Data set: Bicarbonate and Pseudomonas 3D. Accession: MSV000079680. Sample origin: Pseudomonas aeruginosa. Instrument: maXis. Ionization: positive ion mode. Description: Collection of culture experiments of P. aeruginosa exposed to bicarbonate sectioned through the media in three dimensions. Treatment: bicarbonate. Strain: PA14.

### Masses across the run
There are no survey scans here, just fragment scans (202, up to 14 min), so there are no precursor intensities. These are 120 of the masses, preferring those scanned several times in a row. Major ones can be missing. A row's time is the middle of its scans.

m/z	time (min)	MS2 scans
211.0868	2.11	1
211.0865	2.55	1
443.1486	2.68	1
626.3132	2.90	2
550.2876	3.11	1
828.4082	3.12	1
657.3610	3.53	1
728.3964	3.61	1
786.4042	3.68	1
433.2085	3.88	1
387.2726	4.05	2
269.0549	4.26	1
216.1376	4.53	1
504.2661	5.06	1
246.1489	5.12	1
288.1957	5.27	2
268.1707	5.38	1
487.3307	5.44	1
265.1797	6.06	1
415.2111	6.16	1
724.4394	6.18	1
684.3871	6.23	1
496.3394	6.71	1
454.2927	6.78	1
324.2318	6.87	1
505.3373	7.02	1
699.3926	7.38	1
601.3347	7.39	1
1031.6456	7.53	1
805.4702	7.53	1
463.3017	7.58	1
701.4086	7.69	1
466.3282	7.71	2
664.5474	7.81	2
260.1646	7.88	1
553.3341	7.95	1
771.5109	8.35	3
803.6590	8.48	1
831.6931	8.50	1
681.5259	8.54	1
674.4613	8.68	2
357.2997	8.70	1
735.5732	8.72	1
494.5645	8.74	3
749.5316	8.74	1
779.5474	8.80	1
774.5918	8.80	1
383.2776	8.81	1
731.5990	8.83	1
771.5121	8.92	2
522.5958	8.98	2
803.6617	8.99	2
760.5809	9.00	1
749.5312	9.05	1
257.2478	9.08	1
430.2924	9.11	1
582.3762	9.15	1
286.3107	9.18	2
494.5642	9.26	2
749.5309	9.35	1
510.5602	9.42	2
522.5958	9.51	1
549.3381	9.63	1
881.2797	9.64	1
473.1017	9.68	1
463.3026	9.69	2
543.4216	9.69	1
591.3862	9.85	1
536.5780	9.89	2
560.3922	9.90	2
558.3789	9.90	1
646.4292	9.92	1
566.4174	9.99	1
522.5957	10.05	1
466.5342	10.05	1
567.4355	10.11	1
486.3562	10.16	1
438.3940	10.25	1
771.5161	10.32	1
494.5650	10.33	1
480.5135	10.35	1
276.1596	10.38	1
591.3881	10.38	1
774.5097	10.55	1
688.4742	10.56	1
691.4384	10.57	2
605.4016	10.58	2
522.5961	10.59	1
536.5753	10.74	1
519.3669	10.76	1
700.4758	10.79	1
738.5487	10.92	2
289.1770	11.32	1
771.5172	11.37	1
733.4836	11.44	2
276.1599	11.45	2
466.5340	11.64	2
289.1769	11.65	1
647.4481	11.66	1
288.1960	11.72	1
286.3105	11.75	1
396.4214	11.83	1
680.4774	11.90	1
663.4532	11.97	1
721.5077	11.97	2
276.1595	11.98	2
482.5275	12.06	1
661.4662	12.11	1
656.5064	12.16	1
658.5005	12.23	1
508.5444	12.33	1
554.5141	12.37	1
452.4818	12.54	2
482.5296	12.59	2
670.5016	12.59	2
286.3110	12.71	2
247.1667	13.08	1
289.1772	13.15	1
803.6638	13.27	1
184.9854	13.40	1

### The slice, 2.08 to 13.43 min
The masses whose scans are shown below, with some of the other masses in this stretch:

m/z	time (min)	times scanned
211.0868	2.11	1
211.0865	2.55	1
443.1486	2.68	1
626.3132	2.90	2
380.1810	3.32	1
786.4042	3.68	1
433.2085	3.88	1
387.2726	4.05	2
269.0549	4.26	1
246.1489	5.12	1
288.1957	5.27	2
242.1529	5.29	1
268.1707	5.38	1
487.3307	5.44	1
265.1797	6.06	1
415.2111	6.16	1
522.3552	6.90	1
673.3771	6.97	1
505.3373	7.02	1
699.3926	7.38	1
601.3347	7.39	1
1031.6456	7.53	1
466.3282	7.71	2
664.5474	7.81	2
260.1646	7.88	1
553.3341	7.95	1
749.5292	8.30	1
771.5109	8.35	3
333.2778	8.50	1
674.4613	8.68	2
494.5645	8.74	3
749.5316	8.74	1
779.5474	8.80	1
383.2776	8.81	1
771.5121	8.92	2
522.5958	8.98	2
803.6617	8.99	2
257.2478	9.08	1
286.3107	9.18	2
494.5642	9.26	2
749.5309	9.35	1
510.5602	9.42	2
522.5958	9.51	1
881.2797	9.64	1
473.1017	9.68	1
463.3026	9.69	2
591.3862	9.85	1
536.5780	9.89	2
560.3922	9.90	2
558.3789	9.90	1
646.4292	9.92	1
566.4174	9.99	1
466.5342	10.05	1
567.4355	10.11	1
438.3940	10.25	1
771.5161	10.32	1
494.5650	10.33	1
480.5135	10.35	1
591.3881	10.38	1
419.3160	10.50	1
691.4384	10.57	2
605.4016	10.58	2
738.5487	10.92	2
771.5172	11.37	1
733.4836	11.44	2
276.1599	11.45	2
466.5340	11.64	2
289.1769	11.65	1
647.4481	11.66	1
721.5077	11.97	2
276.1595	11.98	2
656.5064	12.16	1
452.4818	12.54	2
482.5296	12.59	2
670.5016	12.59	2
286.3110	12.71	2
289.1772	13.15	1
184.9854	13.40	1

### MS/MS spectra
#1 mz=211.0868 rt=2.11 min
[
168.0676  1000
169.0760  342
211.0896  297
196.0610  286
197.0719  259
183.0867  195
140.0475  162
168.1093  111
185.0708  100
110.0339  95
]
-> C13H11N2O+; most likely C13H10N2O as [M+H]+. No structure assigned. Estimated probability 0.87.
Peak formulas, by exact mass: 168.0676 = C11H8N2+•; 169.0760 = C11H9N2+ (C2H2O lost); 185.0708 = C11H9N2O+ (C2H2 lost); 197.0719 = C12H9N2O+ (CH2 lost)
Possible structures for C13H10N2O [M+H]+ (probability): 1-Methoxyphenazine, COc1cccc2nc3ccccc3nc12 0.11; 2-Methoxyphenazine, COc1ccc2nc3ccccc3nc2c1 0.09; Pyocyanin, C[n+]1c2ccccc2nc2c([O-])cccc21 0.06; none of these 0.74

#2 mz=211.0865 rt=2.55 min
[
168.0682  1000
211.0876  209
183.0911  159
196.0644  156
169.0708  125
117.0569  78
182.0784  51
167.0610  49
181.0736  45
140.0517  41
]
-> [M+H]+ of C13H10N2O; probably Pyocyanin, C[n+]1c2ccccc2nc2c([O-])cccc21 or a near isomer. Estimated probability 0.74.
Peak formulas, by exact mass: 167.0610 = C11H7N2+ (C2H4O lost); 168.0682 = C11H8N2+•; 183.0911 = C12H11N2+ (CO lost); 196.0644 = C12H8N2O+•; 211.0876 = precursor
Possible structures for C13H10N2O [M+H]+ (probability): Pyocyanin, C[n+]1c2ccccc2nc2c([O-])cccc21 0.42; none of these 0.58

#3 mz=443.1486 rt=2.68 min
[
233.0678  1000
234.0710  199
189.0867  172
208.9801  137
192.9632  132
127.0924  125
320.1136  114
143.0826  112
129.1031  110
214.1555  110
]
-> Small ions: 129.1031 C6H13N2O+. No formula scored well. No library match.

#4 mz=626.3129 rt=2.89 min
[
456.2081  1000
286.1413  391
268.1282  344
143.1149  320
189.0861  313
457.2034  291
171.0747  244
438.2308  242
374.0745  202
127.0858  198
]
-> Best ion formula, uncertain: C27H44N7O10+. The call may need more than this one scan. Estimated probability 0.51.
Peak formulas, by exact mass: 127.0858 = C6H11N2O+; 171.0747 = C5H9N5O2+•; 189.0861 = C7H13N2O4+; 456.2081 = C19H30N5O8+

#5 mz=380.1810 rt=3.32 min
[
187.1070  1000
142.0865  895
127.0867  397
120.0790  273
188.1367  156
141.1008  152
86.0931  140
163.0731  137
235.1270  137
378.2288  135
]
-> C18H26N3O6+; most likely C18H25N3O6 as [M+H]+. No structure assigned. A better scan would help confirm this. Estimated probability 0.81.
Peak formulas, by exact mass: 127.0867 = C6H11N2O+; 141.1008 = C7H13N2O+; 142.0865 = C7H12NO2+; 163.0731 = C8H9N3O+•; 187.1070 = C8H15N2O3+; 235.1270 = C9H19N2O5+
Possible structures for C18H25N3O6 [M+H]+ (probability): Asp-Val-Phe, CC(C)C(NC(=O)C(N)CC(=O)O)C(=O)NC(Cc1ccccc1)C(=O)O 0.31; Val-Asp-Phe, CC(C)C(N)C(=O)NC(CC(=O)O)C(=O)NC(Cc1ccccc1)C(=O)O 0.03; none of these 0.66

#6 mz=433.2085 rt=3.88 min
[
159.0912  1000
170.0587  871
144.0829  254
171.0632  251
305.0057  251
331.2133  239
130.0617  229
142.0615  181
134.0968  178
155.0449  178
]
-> Small ions: 159.0912 C10H11N2+, 134.0968 C9H12N+. No formula scored well. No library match.

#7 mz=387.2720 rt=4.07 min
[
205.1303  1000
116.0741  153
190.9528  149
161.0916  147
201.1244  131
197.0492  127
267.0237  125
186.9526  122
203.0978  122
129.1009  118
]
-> The ion is C20H36N4NaO2+. A better scan would help confirm this. Some main peaks are unassigned, so the spectrum may be mixed.

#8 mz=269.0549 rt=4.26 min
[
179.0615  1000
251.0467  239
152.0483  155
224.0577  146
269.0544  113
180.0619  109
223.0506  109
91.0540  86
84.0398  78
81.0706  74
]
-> C14H9N2O4+; most likely C14H8N2O4 as [M+H]+. No structure assigned. Estimated probability 0.91.
Peak formulas, by exact mass: 152.0483 = C11H6N+; 179.0615 = C12H7N2+ (C2H2O4 lost); 223.0506 = C13H7N2O2+ (CH2O2 lost); 224.0577 = C13H8N2O2+•; 269.0544 = precursor
Possible structures for C14H8N2O4 [M+H]+ (probability): Phenazine-1,6-dicarboxylic acid, O=C(O)c1cccc2nc3c(C(=O)O)cccc3nc12 0.15; phenazine-1,9-dicarboxylic acid, O=C(O)c1cccc2nc3cccc(C(=O)O)c3nc12 0.05; phenazine-1,8-dicarboxylic acid, O=C(O)c1ccc2nc3cccc(C(=O)O)c3nc2c1 0.05; none of these 0.75

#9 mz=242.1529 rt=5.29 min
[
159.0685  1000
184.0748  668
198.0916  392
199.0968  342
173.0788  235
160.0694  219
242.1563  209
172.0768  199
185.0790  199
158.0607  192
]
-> Ranked ion formulas (unconfirmed): C16H20NO+ 0.81. Top candidate: [M+H]+ of C16H19NO. Assuming C16H20NO+: peaks explained: 198.0916 C13H12NO+, 184.0748 C12H10NO+, 158.0607 C10H8NO+. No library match.

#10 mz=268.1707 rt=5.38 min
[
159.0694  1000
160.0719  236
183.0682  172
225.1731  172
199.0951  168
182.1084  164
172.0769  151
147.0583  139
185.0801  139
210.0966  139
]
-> C18H22NO+; most likely C18H21NO as [M+H]+. No structure assigned. Some main peaks are unassigned, so the spectrum may be mixed.

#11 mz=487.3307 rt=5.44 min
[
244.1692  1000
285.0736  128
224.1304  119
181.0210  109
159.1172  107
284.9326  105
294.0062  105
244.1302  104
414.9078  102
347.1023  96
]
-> Best ion formula, uncertain: C32H43N2O2+. A better scan would help confirm this. Estimated probability 0.78.
Peak formulas, by exact mass: 159.1172 = C12H15+; 224.1304 = C15H16N2+•; 244.1692 = C16H22NO+

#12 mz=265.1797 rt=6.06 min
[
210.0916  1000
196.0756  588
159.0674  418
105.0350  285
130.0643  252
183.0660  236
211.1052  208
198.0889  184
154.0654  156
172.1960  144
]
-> Best ion formula, uncertain: C16H25O3+. Some main peaks are unassigned, so the spectrum may be mixed.

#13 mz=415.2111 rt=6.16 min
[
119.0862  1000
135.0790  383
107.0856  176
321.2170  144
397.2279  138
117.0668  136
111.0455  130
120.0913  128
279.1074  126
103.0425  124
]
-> C22H32NaO6+; most likely C22H32O6 as [M+Na]+. No structure assigned. Estimated probability 0.81.
Peak formulas, by exact mass: 107.0856 = C8H11+; 119.0862 = C9H11+
Possible structures for C22H32O6 [M+Na]+ (probability): CC(=O)OCC(=CC(=O)O)CCC1C(C=O)=CC(O)C2C(C)(C)CCCC12C 0.32; none of these 0.68

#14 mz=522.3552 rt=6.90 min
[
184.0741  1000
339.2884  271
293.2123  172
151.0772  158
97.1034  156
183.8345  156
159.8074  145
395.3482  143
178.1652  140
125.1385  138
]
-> Best ion formula, uncertain: C26H53NO7P+.

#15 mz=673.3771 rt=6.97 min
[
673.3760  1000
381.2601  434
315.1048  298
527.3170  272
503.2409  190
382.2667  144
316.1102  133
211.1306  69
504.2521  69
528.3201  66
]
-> [M+Na]+ of C32H58O13; a weak lead is Rha-Rha-C10-C10, CCCCCCCC(CC(=O)O)OC(=O)CC(CCCCCCC)OC1OC(C)C(O)C(O)C1OC1OC(C)C(O)C(O)C1O or something close to it. Estimated probability 0.63.
Peak formulas, by exact mass: 211.1306 = C10H20NaO3+; 527.3170 = C26H48NaO9+; 673.3760 = precursor

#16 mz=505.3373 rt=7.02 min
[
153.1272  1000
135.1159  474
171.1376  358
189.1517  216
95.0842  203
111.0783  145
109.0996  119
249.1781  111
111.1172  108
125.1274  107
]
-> [M+H]+ of C26H48O9; a weak lead is Rha-C10-C10, CCCCCCCC(CC(=O)O)OC(=O)CC(CCCCCCC)OC1OC(C)C(O)C(O)C1O or something close to it. Estimated probability 0.64.
Peak formulas, by exact mass: 95.0842 = C7H11+; 111.1172 = C8H15+; 135.1159 = C10H15+; 153.1272 = C10H17O+; 171.1376 = C10H19O2+
Possible structures for C26H48O9 [M+H]+ (probability): Rha-C10-C10, CCCCCCCC(CC(=O)O)OC(=O)CC(CCCCCCC)OC1OC(C)C(O)C(O)C1O 0.42; none of these 0.58

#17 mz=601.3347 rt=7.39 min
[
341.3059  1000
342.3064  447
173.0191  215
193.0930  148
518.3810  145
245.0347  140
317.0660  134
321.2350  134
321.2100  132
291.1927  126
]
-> Tentatively the lipid LPI 18:0 (C27H53O12P, [M+H]+). Estimated probability 0.57.
Peak formulas, by exact mass: 245.0347 = C13H10O3P+; 341.3059 = C21H41O3+

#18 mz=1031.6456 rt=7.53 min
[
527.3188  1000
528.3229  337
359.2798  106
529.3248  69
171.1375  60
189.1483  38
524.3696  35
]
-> Best ion formula, uncertain: C52H96NaO18+. Some main peaks are unassigned, so the spectrum may be mixed.

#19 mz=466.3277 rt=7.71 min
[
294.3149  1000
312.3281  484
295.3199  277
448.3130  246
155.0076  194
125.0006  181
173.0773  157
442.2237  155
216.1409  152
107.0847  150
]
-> Best ion formula, uncertain: C23H49NO6P+. Estimated probability 0.73.
Peak formulas, by exact mass: 107.0847 = C8H11+; 125.0006 = C2H6O4P+; 294.3149 = C20H40N+; 312.3281 = C20H42NO+

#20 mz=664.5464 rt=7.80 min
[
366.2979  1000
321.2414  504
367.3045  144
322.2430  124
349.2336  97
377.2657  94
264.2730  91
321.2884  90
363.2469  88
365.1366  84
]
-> Best ion formula, uncertain: C40H74NO6+. A better scan would help confirm this. Estimated probability 0.79.
Peak formulas, by exact mass: 321.2414 = C20H33O3+; 366.2979 = C22H40NO3+; 377.2657 = C23H37O4+

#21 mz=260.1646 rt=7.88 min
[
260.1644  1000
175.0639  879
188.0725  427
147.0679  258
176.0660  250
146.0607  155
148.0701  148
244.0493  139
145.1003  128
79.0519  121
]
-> The ion is C16H22NO2+.

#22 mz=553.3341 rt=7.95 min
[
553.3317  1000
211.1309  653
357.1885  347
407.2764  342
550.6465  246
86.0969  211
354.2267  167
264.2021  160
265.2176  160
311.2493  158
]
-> Precursor loses C6H10O4 to 407.2764. Small ions: 86.0969 C5H12N+. No formula scored well. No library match.

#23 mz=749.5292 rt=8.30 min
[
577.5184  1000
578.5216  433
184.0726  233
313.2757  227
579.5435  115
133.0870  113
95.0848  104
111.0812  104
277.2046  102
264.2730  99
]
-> Best ion formula, uncertain: C40H78O10P+.
Peak formulas, by exact mass: 95.0848 = C7H11+; 111.0812 = C7H11O+; 313.2757 = C19H37O3+; 577.5184 = C37H69O4+

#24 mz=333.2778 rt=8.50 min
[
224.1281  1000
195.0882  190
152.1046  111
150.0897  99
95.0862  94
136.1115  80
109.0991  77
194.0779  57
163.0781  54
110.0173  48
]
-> Small ions: 95.0862 C7H11+. No formula scored well. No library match.

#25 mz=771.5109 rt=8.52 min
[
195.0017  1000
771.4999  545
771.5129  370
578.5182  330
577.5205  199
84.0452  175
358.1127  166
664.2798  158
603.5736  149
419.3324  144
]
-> Best ion formula, uncertain: C40H77NaO10P+.
Peak formulas, by exact mass: 195.0017 = C3H9NaO6P+; 419.3324 = C30H43O+; 577.5205 = C37H69O4+; 771.5129 = precursor

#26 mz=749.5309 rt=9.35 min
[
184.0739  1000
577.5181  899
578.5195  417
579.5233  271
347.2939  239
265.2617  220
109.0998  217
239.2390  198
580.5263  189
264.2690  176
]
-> No formula scored well. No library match.

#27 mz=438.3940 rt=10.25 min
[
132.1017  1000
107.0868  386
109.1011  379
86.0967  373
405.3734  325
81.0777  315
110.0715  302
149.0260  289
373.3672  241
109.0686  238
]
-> Best ion formula, uncertain: C27H52NO3+.

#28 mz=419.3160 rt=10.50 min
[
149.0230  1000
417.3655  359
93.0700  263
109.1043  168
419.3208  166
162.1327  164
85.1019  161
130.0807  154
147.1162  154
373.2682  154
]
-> Best ion formula, uncertain: C26H43O4+. Some main peaks are unassigned, so the spectrum may be mixed.

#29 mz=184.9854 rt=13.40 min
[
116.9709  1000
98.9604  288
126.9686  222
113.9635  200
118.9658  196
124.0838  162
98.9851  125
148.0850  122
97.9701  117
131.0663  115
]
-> Precursor loses C3H2O3 to 98.9851. No formula scored well. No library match.

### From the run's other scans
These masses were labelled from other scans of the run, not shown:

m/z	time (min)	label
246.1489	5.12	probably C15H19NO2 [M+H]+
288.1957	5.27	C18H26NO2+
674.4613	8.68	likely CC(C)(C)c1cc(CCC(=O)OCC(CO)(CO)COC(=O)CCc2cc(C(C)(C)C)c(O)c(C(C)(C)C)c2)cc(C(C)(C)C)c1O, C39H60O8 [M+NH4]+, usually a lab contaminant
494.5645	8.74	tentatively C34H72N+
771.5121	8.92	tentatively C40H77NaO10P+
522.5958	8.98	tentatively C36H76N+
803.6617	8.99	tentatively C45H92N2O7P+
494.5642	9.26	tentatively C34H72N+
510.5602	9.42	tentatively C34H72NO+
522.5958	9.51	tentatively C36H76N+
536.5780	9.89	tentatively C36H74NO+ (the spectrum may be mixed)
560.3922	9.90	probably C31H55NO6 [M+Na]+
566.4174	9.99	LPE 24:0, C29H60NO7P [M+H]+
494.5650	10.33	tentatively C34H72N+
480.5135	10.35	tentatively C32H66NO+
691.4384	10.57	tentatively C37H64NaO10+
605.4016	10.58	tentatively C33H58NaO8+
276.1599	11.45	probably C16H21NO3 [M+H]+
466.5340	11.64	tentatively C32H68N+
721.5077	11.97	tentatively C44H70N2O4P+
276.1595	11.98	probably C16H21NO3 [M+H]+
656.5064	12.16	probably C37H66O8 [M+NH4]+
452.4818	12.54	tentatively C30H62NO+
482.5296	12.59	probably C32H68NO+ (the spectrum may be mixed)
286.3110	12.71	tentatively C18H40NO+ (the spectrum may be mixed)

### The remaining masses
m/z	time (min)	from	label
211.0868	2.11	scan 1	probably C13H10N2O [M+H]+
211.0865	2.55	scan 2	likely Pyocyanin or an isomer, C13H10N2O [M+H]+
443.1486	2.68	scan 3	unlabelled
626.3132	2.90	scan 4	tentatively C27H44N7O10+
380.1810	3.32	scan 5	probably C18H25N3O6 [M+H]+
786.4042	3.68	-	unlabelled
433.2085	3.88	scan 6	unlabelled
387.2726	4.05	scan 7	probably C20H36N4NaO2+ (the spectrum may be mixed)
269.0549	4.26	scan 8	probably C14H8N2O4 [M+H]+
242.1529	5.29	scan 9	unlabelled
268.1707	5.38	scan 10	probably C18H21NO [M+H]+ (the spectrum may be mixed)
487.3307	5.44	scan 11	tentatively C32H43N2O2+
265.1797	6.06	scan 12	tentatively C16H25O3+ (the spectrum may be mixed)
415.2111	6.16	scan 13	probably C22H32O6 [M+Na]+
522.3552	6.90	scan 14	tentatively C26H53NO7P+
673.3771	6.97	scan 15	tentatively Rha-Rha-C10-C10 or an isomer, C32H58O13 [M+Na]+
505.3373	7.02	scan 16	tentatively Rha-C10-C10 or an isomer, C26H48O9 [M+H]+
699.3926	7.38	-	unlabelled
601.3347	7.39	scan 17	tentatively LPI 18:0, C27H53O12P [M+H]+
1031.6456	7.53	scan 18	tentatively C52H96NaO18+ (the spectrum may be mixed)
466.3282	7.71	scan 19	tentatively C23H49NO6P+
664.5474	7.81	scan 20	tentatively C40H74NO6+
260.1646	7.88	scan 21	probably C16H22NO2+
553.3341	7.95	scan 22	unlabelled
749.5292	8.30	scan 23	tentatively C40H78O10P+
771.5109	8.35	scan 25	tentatively C40H77NaO10P+
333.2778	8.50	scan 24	unlabelled
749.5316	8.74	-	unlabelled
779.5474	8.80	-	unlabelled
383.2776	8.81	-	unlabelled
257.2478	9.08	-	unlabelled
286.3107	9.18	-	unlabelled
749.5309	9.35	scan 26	unlabelled
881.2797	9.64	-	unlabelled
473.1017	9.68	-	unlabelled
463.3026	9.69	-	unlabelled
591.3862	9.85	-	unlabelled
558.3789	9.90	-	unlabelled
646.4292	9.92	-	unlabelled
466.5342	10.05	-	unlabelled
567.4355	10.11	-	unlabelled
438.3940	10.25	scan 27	tentatively C27H52NO3+
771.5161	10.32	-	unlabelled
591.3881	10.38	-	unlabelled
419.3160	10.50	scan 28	tentatively C26H43O4+ (the spectrum may be mixed)
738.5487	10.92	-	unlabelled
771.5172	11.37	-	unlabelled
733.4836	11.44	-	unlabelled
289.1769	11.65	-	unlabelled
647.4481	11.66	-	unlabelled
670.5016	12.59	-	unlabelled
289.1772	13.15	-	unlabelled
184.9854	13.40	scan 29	unlabelled